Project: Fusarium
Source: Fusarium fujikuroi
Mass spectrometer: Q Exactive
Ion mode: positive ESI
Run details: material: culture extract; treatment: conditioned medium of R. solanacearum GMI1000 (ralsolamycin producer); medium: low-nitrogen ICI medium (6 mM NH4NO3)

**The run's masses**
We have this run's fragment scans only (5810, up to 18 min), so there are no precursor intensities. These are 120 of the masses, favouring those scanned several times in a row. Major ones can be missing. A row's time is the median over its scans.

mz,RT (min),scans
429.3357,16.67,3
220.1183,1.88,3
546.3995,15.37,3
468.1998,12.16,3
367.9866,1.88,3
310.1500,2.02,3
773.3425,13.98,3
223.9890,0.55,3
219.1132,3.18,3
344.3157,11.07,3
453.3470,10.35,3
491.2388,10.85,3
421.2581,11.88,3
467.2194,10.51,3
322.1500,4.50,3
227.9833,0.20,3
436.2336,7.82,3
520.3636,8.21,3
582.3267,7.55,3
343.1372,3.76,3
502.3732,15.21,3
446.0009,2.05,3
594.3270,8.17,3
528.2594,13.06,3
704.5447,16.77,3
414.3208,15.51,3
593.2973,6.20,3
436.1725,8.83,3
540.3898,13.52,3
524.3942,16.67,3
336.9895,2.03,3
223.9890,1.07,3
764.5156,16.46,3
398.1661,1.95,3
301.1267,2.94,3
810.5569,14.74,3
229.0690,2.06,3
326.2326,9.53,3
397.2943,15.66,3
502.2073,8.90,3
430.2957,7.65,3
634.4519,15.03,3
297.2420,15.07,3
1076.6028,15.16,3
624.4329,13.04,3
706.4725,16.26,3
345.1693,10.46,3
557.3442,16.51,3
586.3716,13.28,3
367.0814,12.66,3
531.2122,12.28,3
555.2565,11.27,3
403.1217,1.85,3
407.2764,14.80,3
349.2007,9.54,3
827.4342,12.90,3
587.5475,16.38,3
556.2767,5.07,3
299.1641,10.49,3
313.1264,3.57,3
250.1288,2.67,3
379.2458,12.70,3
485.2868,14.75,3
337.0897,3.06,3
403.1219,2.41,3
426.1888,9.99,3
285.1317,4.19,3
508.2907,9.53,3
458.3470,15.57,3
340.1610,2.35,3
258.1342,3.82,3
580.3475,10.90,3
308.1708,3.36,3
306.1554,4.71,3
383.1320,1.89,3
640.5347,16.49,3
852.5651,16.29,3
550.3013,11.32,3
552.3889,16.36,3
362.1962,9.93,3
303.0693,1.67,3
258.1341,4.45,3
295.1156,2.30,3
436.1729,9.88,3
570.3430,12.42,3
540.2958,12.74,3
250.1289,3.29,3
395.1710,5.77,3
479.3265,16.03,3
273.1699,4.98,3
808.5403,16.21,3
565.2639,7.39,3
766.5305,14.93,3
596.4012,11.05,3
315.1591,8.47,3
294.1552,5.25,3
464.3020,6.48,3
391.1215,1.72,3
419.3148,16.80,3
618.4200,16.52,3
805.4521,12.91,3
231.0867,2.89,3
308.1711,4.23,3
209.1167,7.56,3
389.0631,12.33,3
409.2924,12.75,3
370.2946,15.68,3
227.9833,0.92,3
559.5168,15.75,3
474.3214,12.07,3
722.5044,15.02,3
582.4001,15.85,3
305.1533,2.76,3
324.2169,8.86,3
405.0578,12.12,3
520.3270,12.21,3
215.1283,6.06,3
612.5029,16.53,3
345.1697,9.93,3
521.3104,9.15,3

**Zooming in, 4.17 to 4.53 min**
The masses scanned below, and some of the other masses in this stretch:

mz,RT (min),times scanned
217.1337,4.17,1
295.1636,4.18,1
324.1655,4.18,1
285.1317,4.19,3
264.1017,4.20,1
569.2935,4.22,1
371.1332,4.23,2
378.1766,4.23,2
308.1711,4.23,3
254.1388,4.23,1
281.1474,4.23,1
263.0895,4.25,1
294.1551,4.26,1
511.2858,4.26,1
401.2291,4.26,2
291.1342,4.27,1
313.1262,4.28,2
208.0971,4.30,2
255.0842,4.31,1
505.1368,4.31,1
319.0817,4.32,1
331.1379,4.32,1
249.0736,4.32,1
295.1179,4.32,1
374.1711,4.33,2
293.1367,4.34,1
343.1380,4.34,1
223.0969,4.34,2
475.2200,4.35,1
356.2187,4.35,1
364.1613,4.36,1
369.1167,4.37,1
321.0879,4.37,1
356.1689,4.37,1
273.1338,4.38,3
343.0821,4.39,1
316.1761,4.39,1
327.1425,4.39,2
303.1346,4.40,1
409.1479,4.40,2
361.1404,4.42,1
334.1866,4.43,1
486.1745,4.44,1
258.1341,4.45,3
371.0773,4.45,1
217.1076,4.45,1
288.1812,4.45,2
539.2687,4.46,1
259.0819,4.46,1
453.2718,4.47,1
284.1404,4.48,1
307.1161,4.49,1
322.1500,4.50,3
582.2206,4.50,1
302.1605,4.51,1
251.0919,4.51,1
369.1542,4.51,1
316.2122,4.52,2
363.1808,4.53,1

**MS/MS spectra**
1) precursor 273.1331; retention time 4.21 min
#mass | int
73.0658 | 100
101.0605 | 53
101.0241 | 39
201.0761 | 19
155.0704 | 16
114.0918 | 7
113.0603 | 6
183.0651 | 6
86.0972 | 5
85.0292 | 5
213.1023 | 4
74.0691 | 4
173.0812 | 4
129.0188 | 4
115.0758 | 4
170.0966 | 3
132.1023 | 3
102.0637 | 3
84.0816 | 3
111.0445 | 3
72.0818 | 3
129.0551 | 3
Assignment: Tentative formulas, best first: C13H21O6+, score 0.82. If right, neutral C13H20O6, [M+H]+. Under C13H21O6+: peaks explained: 201.0761 C9H13O5+, 183.0651 C9H11O4+, 173.0812 C8H13O4+, 155.0704 C8H11O3+, 113.0603 C6H9O2+, 101.0605 C5H9O2+, 101.0241 C4H5O3+, 85.0292 C4H5O2+, 73.0658 C4H9O+.

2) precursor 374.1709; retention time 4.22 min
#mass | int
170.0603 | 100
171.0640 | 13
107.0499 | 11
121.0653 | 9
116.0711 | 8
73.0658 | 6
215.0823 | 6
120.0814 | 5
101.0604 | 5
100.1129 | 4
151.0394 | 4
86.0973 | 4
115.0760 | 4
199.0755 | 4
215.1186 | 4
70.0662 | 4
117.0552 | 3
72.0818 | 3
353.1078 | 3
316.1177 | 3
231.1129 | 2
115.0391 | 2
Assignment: Tentative formulas, best first: C19H24N3O5+, score 0.69. If right, neutral C19H23N3O5, [M+H]+. Under C19H24N3O5+: peaks explained: 215.0823 C12H11N2O2+, 170.0603 C11H8NO+, 151.0394 C8H7O3+, 120.0814 C8H10N+, 116.0711 C5H10NO2+, 107.0499 C7H7O+, 101.0604 C5H9O2+, 100.1129 C6H14N+, 86.0973 C5H12N+, 73.0658 C4H9O+.

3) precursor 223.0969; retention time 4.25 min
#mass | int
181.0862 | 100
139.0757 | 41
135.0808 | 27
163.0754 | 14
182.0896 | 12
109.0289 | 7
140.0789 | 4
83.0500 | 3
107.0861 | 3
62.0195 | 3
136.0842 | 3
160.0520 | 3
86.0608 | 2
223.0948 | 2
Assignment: Ion C12H15O4+, likely [M+H]+ of C12H14O4; structure open.
Peaks:
  m/z 223.0948 precursor
  m/z 181.0862 C10H13O3+
  m/z 163.0754 C10H11O2+
  m/z 139.0757 C8H11O2+
  m/z 109.0289 C6H5O2+

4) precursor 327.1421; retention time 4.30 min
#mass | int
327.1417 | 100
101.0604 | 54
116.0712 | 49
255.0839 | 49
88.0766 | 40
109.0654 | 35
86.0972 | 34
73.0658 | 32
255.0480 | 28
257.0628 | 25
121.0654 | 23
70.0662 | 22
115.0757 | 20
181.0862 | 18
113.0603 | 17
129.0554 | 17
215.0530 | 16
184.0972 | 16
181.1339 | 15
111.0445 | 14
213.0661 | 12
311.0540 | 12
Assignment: Losses from the precursor: C6H10O4 to 181.0862. By mass alone: 129.0554 C6H9O3+, 116.0712 C5H10NO2+, 115.0757 C6H11O2+, 113.0603 C6H9O2+, 111.0445 C6H7O2+, 109.0654 C7H9O+, 101.0604 C5H9O2+, 88.0766 C4H10NO+, 86.0972 C5H12N+, 73.0658 C4H9O+, 70.0662 C4H8N+. Possible markers: 86.0972 (leucine or isoleucine immonium), 70.0662 (proline immonium).

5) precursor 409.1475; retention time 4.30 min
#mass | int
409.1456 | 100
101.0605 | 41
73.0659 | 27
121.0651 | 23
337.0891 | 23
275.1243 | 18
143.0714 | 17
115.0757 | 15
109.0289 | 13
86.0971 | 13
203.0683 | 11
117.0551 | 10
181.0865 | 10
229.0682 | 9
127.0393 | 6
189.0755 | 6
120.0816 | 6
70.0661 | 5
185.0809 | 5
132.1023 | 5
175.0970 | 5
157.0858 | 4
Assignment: By mass alone: 143.0714 C7H11O3+, 120.0816 C8H10N+, 117.0551 C5H9O3+, 109.0289 C6H5O2+, 101.0605 C5H9O2+, 86.0971 C5H12N+, 73.0659 C4H9O+, 70.0661 C4H8N+. Possible markers: 86.0971 (leucine or isoleucine immonium).

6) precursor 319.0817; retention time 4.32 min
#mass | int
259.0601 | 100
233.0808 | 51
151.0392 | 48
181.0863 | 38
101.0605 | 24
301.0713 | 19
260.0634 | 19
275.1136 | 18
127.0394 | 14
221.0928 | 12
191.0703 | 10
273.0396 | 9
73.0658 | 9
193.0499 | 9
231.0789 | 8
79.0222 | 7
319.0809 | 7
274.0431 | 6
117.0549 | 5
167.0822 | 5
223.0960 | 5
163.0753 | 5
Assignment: Tentatively SEK-4b, Cc1cc(O)cc2c1C(=O)CC(O)(Cc1cc(O)cc(=O)o1)O2 (C16H14O7, [M+H]+).
Candidates for C16H14O7 [M+H]+, with the chance of each:
  SEK-4b, Cc1cc(O)cc2c1C(=O)CC(O)(Cc1cc(O)cc(=O)o1)O2 0.64
  not listed 0.36
Peaks:
  m/z 319.0809 precursor
  m/z 301.0713 C16H13O6+
  m/z 273.0396 C14H9O6+
  m/z 259.0601 C14H11O5+
  m/z 233.0808 C13H13O4+
  m/z 193.0499 C10H9O4+
  m/z 191.0703 C11H11O3+
  m/z 163.0753 C10H11O2+
  m/z 151.0392 C8H7O3+
  m/z 127.0394 C6H7O3+
  m/z 117.0549 C5H9O3+
  m/z 101.0605 C5H9O2+
  m/z 73.0658 C4H9O+

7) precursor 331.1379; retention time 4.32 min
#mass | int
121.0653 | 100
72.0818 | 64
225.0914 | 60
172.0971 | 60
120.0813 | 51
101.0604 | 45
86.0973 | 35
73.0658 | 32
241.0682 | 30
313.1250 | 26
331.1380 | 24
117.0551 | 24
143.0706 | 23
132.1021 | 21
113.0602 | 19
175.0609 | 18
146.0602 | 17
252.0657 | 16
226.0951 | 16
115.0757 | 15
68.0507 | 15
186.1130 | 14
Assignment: By mass alone: 120.0813 C8H10N+, 117.0551 C5H9O3+, 115.0757 C6H11O2+, 113.0602 C6H9O2+, 101.0604 C5H9O2+, 86.0973 C5H12N+, 73.0658 C4H9O+, 72.0818 C4H10N+. Possible markers: 120.0813 (phenylalanine immonium), 86.0973 (leucine or isoleucine immonium).

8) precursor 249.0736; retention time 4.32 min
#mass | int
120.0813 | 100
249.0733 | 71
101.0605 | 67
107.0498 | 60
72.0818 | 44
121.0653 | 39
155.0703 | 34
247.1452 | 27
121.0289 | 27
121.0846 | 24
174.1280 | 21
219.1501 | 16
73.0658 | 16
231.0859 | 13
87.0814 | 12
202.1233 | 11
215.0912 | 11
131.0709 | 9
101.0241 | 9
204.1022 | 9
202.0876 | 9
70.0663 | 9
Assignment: By mass alone: 131.0709 C6H11O3+, 107.0498 C7H7O+, 101.0605 C5H9O2+, 101.0241 C4H5O3+, 87.0814 C5H11O+, 73.0658 C4H9O+.

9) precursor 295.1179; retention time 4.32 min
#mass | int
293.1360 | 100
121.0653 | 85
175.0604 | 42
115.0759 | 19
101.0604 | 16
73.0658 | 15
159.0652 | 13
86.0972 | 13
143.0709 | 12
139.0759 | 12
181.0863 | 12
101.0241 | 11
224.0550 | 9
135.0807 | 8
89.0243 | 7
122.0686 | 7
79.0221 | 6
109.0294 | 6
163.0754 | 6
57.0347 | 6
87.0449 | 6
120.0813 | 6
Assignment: By mass alone: 143.0709 C7H11O3+, 120.0813 C8H10N+, 115.0759 C6H11O2+, 109.0294 C6H5O2+, 101.0604 C5H9O2+, 101.0241 C4H5O3+, 89.0243 C3H5O3+, 87.0449 C4H7O2+, 86.0972 C5H12N+, 73.0658 C4H9O+.

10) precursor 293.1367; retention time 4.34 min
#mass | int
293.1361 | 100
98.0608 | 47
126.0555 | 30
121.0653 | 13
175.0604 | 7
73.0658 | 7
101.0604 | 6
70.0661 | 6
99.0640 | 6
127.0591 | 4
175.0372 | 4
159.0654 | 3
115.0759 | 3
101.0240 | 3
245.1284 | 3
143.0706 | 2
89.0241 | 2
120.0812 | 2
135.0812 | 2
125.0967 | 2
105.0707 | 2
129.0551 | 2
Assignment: By mass alone: 126.0555 C6H8NO2+, 115.0759 C6H11O2+, 101.0604 C5H9O2+, 101.0240 C4H5O3+, 98.0608 C5H8NO+, 73.0658 C4H9O+, 70.0661 C4H8N+.

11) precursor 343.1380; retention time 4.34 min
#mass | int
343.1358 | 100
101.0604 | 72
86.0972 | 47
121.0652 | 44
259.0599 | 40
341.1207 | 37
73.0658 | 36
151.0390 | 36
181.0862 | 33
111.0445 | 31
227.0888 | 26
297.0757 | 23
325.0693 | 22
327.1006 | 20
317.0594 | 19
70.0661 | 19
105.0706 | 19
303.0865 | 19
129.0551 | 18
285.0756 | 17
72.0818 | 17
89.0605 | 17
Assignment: Losses from the precursor: C6H10O5 to 181.0862. By mass alone: 129.0551 C6H9O3+, 111.0445 C6H7O2+, 105.0706 C8H9+, 101.0604 C5H9O2+, 89.0605 C4H9O2+, 86.0972 C5H12N+, 73.0658 C4H9O+, 72.0818 C4H10N+, 70.0661 C4H8N+. Possible markers: 89.0605 (polyethylene glycol unit), 86.0972 (leucine or isoleucine immonium), 70.0661 (proline immonium).

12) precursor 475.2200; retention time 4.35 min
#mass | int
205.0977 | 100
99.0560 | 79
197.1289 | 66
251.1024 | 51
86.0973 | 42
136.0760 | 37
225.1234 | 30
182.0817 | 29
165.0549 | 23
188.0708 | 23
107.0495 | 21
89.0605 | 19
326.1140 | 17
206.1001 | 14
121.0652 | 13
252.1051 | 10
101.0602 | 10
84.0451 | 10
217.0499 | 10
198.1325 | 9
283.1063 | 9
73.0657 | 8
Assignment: Ion formula probably C23H31N4O7+.
Peaks:
  m/z 326.1140 C17H16N3O4+
  m/z 251.1024 C12H15N2O4+
  m/z 225.1234 C11H17N2O3+
  m/z 217.0499 C12H9O4+
  m/z 205.0977 C11H13N2O2+
  m/z 197.1289 C10H17N2O2+
  m/z 188.0708 C11H10NO2+
  m/z 182.0817 C9H12NO3+
  m/z 165.0549 C9H9O3+
  m/z 136.0760 C8H10NO+
  m/z 107.0495 C7H7O+
  m/z 99.0560 C4H7N2O+
  m/z 89.0605 C4H9O2+
  m/z 86.0973 C5H12N+
  m/z 84.0451 C4H6NO+
  m/z 73.0657 C4H9O+

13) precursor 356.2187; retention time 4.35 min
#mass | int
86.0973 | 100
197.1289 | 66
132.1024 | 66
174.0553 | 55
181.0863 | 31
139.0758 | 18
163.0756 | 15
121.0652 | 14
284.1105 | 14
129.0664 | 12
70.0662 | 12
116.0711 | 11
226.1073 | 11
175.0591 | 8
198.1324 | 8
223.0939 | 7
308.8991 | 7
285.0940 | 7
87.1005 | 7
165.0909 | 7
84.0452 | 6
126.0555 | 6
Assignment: Ion formula probably C17H30N3O5+. This scan alone may not settle the call.
Peaks:
  m/z 226.1073 C11H16NO4+
  m/z 197.1289 C10H17N2O2+
  m/z 181.0863 C10H13O3+
  m/z 174.0553 C10H8NO2+
  m/z 165.0909 C10H13O2+
  m/z 163.0756 C10H11O2+
  m/z 139.0758 C8H11O2+
  m/z 132.1024 C6H14NO2+
  m/z 129.0664 C5H9N2O2+
  m/z 126.0555 C6H8NO2+
  m/z 116.0711 C5H10NO2+
  m/z 86.0973 C5H12N+
  m/z 84.0452 C4H6NO+
  m/z 70.0662 C4H8N+

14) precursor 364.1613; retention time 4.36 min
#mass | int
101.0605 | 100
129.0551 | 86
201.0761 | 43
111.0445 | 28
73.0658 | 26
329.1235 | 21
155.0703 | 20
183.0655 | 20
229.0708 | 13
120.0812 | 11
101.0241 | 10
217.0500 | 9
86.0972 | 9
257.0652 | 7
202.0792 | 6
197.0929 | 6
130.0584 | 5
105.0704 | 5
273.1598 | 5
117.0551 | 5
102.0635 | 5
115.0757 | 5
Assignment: By mass alone: 129.0551 C6H9O3+, 120.0812 C8H10N+, 117.0551 C5H9O3+, 111.0445 C6H7O2+, 105.0704 C8H9+, 101.0605 C5H9O2+, 101.0241 C4H5O3+, 86.0972 C5H12N+, 73.0658 C4H9O+.

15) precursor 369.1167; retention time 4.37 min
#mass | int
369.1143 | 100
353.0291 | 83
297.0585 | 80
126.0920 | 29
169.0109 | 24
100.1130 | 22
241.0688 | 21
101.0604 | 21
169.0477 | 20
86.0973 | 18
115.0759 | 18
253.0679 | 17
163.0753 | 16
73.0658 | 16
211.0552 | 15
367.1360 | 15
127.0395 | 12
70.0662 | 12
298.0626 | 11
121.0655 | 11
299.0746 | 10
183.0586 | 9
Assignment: By mass alone: 127.0395 C6H7O3+, 126.0920 C7H12NO+, 115.0759 C6H11O2+, 101.0604 C5H9O2+, 100.1130 C6H14N+, 86.0973 C5H12N+, 73.0658 C4H9O+, 70.0662 C4H8N+. Possible markers: 86.0973 (leucine or isoleucine immonium).

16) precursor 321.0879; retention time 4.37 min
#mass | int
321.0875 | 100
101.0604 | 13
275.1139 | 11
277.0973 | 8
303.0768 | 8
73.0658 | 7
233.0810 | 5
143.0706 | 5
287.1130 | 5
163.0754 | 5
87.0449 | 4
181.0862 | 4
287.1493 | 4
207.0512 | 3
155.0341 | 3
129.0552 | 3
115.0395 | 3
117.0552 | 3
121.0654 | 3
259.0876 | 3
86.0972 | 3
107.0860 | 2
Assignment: By mass alone: 129.0552 C6H9O3+, 117.0552 C5H9O3+, 115.0395 C5H7O3+, 107.0860 C8H11+, 101.0604 C5H9O2+, 87.0449 C4H7O2+, 86.0972 C5H12N+, 73.0658 C4H9O+. Possible markers: 86.0972 (leucine or isoleucine immonium).

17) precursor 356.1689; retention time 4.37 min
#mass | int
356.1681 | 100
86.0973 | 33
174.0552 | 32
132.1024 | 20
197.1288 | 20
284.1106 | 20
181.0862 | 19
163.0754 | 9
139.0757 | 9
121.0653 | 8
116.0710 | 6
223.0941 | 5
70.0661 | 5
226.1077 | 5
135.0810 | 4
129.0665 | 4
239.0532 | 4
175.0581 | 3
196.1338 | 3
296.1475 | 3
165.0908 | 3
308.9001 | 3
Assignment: By mass alone: 132.1024 C6H14NO2+, 129.0665 C5H9N2O2+, 116.0710 C5H10NO2+, 86.0973 C5H12N+, 70.0661 C4H8N+. Possible markers: 86.0973 (leucine or isoleucine immonium), 70.0661 (proline immonium).

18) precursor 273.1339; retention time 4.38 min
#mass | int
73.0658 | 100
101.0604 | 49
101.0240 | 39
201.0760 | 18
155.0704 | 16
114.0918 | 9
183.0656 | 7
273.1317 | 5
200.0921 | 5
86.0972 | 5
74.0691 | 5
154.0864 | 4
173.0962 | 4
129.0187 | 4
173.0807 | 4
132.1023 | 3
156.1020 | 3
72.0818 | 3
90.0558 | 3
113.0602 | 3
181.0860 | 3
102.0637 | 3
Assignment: By mass alone: 114.0918 C6H12NO+, 101.0604 C5H9O2+, 101.0240 C4H5O3+, 86.0972 C5H12N+, 73.0658 C4H9O+. Tentative formulas, best first: C13H21O6+, score 0.44.

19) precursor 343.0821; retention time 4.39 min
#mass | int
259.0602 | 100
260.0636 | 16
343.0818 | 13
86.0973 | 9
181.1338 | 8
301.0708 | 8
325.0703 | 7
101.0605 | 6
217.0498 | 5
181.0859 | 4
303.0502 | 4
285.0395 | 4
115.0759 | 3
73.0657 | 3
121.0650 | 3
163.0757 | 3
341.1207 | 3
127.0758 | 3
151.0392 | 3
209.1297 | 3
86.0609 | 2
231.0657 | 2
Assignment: Ion formula probably C18H15O7+.
Candidates for C18H14O7 [M+H]+, with the chance of each:
  CC(=O)c1c(Cc2cc(O)cc(=O)o2)cc2cc(O)cc(O)c2c1O 0.17
  CC(=O)Cc1cc(=O)c2c(Cc3cc(O)cc(=O)o3)cc(O)cc2o1 (in silico) 0.03
  not listed 0.80
Peaks:
  m/z 343.0818 precursor
  m/z 325.0703 C18H13O6+
  m/z 303.0502 C15H11O7+
  m/z 301.0708 C16H13O6+
  m/z 285.0395 C15H9O6+
  m/z 259.0602 C14H11O5+
  m/z 217.0498 C12H9O4+

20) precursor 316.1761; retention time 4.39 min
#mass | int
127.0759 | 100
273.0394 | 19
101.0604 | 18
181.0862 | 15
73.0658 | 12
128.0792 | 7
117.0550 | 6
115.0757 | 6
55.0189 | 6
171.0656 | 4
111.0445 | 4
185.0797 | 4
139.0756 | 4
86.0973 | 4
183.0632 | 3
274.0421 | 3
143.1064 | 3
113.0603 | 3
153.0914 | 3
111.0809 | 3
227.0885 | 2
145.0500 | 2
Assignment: By mass alone: 127.0759 C7H11O2+, 117.0550 C5H9O3+, 115.0757 C6H11O2+, 101.0604 C5H9O2+, 73.0658 C4H9O+, 55.0189 C3H3O+. Tentative formulas, best first: C15H26NO6+, score 0.39.

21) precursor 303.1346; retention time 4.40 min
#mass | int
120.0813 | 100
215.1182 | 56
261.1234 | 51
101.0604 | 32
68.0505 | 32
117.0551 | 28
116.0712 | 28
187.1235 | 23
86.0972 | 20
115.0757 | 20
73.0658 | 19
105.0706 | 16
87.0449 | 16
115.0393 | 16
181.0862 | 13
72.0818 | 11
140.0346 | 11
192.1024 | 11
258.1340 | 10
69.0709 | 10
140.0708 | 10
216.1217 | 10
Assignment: By mass alone: 140.0346 C6H6NO3+, 120.0813 C8H10N+, 117.0551 C5H9O3+, 116.0712 C5H10NO2+, 115.0393 C5H7O3+, 105.0706 C8H9+, 101.0604 C5H9O2+, 87.0449 C4H7O2+, 86.0972 C5H12N+, 73.0658 C4H9O+, 72.0818 C4H10N+, 69.0709 C5H9+, 68.0505 C4H6N+. Possible markers: 120.0813 (phenylalanine immonium), 86.0972 (leucine or isoleucine immonium). Tentative formulas, best first: C16H19N2O4+, score 0.28.

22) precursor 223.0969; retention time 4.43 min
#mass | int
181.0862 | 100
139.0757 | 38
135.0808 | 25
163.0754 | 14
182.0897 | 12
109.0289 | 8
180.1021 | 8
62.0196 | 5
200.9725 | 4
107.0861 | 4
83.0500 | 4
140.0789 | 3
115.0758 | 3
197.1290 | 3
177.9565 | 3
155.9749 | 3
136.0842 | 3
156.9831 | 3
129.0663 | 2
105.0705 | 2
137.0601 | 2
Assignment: Ion C12H15O4+, likely [M+H]+ of C12H14O4; structure open.
Peaks:
  m/z 181.0862 C10H13O3+
  m/z 163.0754 C10H11O2+
  m/z 139.0757 C8H11O2+
  m/z 109.0289 C6H5O2+

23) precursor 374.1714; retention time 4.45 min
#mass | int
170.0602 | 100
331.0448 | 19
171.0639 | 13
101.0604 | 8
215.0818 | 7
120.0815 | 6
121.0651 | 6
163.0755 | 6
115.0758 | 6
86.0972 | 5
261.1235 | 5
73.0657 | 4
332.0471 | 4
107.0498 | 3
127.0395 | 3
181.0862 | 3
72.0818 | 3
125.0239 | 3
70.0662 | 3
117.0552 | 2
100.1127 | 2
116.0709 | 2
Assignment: Ion formula probably C19H24N3O5+. This scan alone may not settle the call.
Peaks:
  m/z 261.1235 C14H17N2O3+
  m/z 215.0818 C12H11N2O2+
  m/z 170.0602 C11H8NO+
  m/z 163.0755 C10H11O2+
  m/z 120.0815 C8H10N+
  m/z 115.0758 C6H11O2+
  m/z 101.0604 C5H9O2+
  m/z 86.0972 C5H12N+
  m/z 73.0657 C4H9O+

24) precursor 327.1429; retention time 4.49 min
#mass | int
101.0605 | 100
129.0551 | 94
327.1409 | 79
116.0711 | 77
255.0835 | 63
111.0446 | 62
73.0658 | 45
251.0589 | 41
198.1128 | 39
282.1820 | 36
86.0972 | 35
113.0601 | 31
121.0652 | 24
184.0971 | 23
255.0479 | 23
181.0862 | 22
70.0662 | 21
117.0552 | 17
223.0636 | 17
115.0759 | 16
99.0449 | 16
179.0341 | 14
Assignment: Losses from the precursor: C6H10O4 to 181.0862. By mass alone: 129.0551 C6H9O3+, 117.0552 C5H9O3+, 116.0711 C5H10NO2+, 115.0759 C6H11O2+, 113.0601 C6H9O2+, 111.0446 C6H7O2+, 101.0605 C5H9O2+, 99.0449 C5H7O2+, 86.0972 C5H12N+, 73.0658 C4H9O+, 70.0662 C4H8N+. Possible markers: 86.0972 (leucine or isoleucine immonium), 70.0662 (proline immonium).

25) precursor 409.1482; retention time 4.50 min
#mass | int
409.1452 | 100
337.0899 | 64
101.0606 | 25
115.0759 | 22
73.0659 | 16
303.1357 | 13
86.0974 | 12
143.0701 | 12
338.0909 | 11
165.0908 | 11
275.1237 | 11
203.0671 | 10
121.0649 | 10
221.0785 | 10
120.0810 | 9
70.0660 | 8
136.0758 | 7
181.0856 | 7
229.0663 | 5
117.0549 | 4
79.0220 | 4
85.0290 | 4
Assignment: By mass alone: 120.0810 C8H10N+, 117.0549 C5H9O3+, 115.0759 C6H11O2+, 101.0606 C5H9O2+, 86.0974 C5H12N+, 85.0290 C4H5O2+, 73.0659 C4H9O+, 70.0660 C4H8N+. Possible markers: 86.0974 (leucine or isoleucine immonium).

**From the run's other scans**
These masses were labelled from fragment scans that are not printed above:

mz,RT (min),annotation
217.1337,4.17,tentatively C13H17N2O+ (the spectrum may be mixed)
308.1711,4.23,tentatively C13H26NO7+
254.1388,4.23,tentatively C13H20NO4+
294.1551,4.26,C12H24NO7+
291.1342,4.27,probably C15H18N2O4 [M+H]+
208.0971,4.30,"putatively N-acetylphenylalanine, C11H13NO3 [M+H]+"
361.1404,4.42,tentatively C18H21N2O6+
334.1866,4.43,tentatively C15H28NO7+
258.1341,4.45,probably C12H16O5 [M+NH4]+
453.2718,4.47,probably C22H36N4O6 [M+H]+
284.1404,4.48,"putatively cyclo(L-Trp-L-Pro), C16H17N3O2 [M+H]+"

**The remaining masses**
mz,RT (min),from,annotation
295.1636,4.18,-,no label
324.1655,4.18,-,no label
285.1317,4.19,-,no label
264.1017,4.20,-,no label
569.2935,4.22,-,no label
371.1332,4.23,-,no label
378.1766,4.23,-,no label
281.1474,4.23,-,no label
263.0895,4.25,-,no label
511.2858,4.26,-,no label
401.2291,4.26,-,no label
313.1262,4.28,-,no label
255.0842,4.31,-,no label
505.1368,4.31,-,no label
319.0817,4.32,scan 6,"tentatively SEK-4b, C16H14O7 [M+H]+"
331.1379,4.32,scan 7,no label
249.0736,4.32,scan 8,no label
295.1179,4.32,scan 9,no label
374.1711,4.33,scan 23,tentatively C19H24N3O5+
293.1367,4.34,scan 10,no label
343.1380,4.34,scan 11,no label
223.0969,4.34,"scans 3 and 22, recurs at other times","probably C12H14O4 [M+H]+ (perhaps background, or a peak's tail)"
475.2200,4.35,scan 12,tentatively C23H31N4O7+
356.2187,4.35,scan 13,tentatively C17H30N3O5+
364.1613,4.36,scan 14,no label
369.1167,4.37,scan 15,no label
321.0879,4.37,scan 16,no label
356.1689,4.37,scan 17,no label
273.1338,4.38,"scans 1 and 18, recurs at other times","no label (perhaps background, or a peak's tail)"
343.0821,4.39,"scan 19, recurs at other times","tentatively C18H15O7+ (perhaps background, or a peak's tail)"
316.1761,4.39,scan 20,no label
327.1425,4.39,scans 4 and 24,no label
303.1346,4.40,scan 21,no label
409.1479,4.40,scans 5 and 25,no label
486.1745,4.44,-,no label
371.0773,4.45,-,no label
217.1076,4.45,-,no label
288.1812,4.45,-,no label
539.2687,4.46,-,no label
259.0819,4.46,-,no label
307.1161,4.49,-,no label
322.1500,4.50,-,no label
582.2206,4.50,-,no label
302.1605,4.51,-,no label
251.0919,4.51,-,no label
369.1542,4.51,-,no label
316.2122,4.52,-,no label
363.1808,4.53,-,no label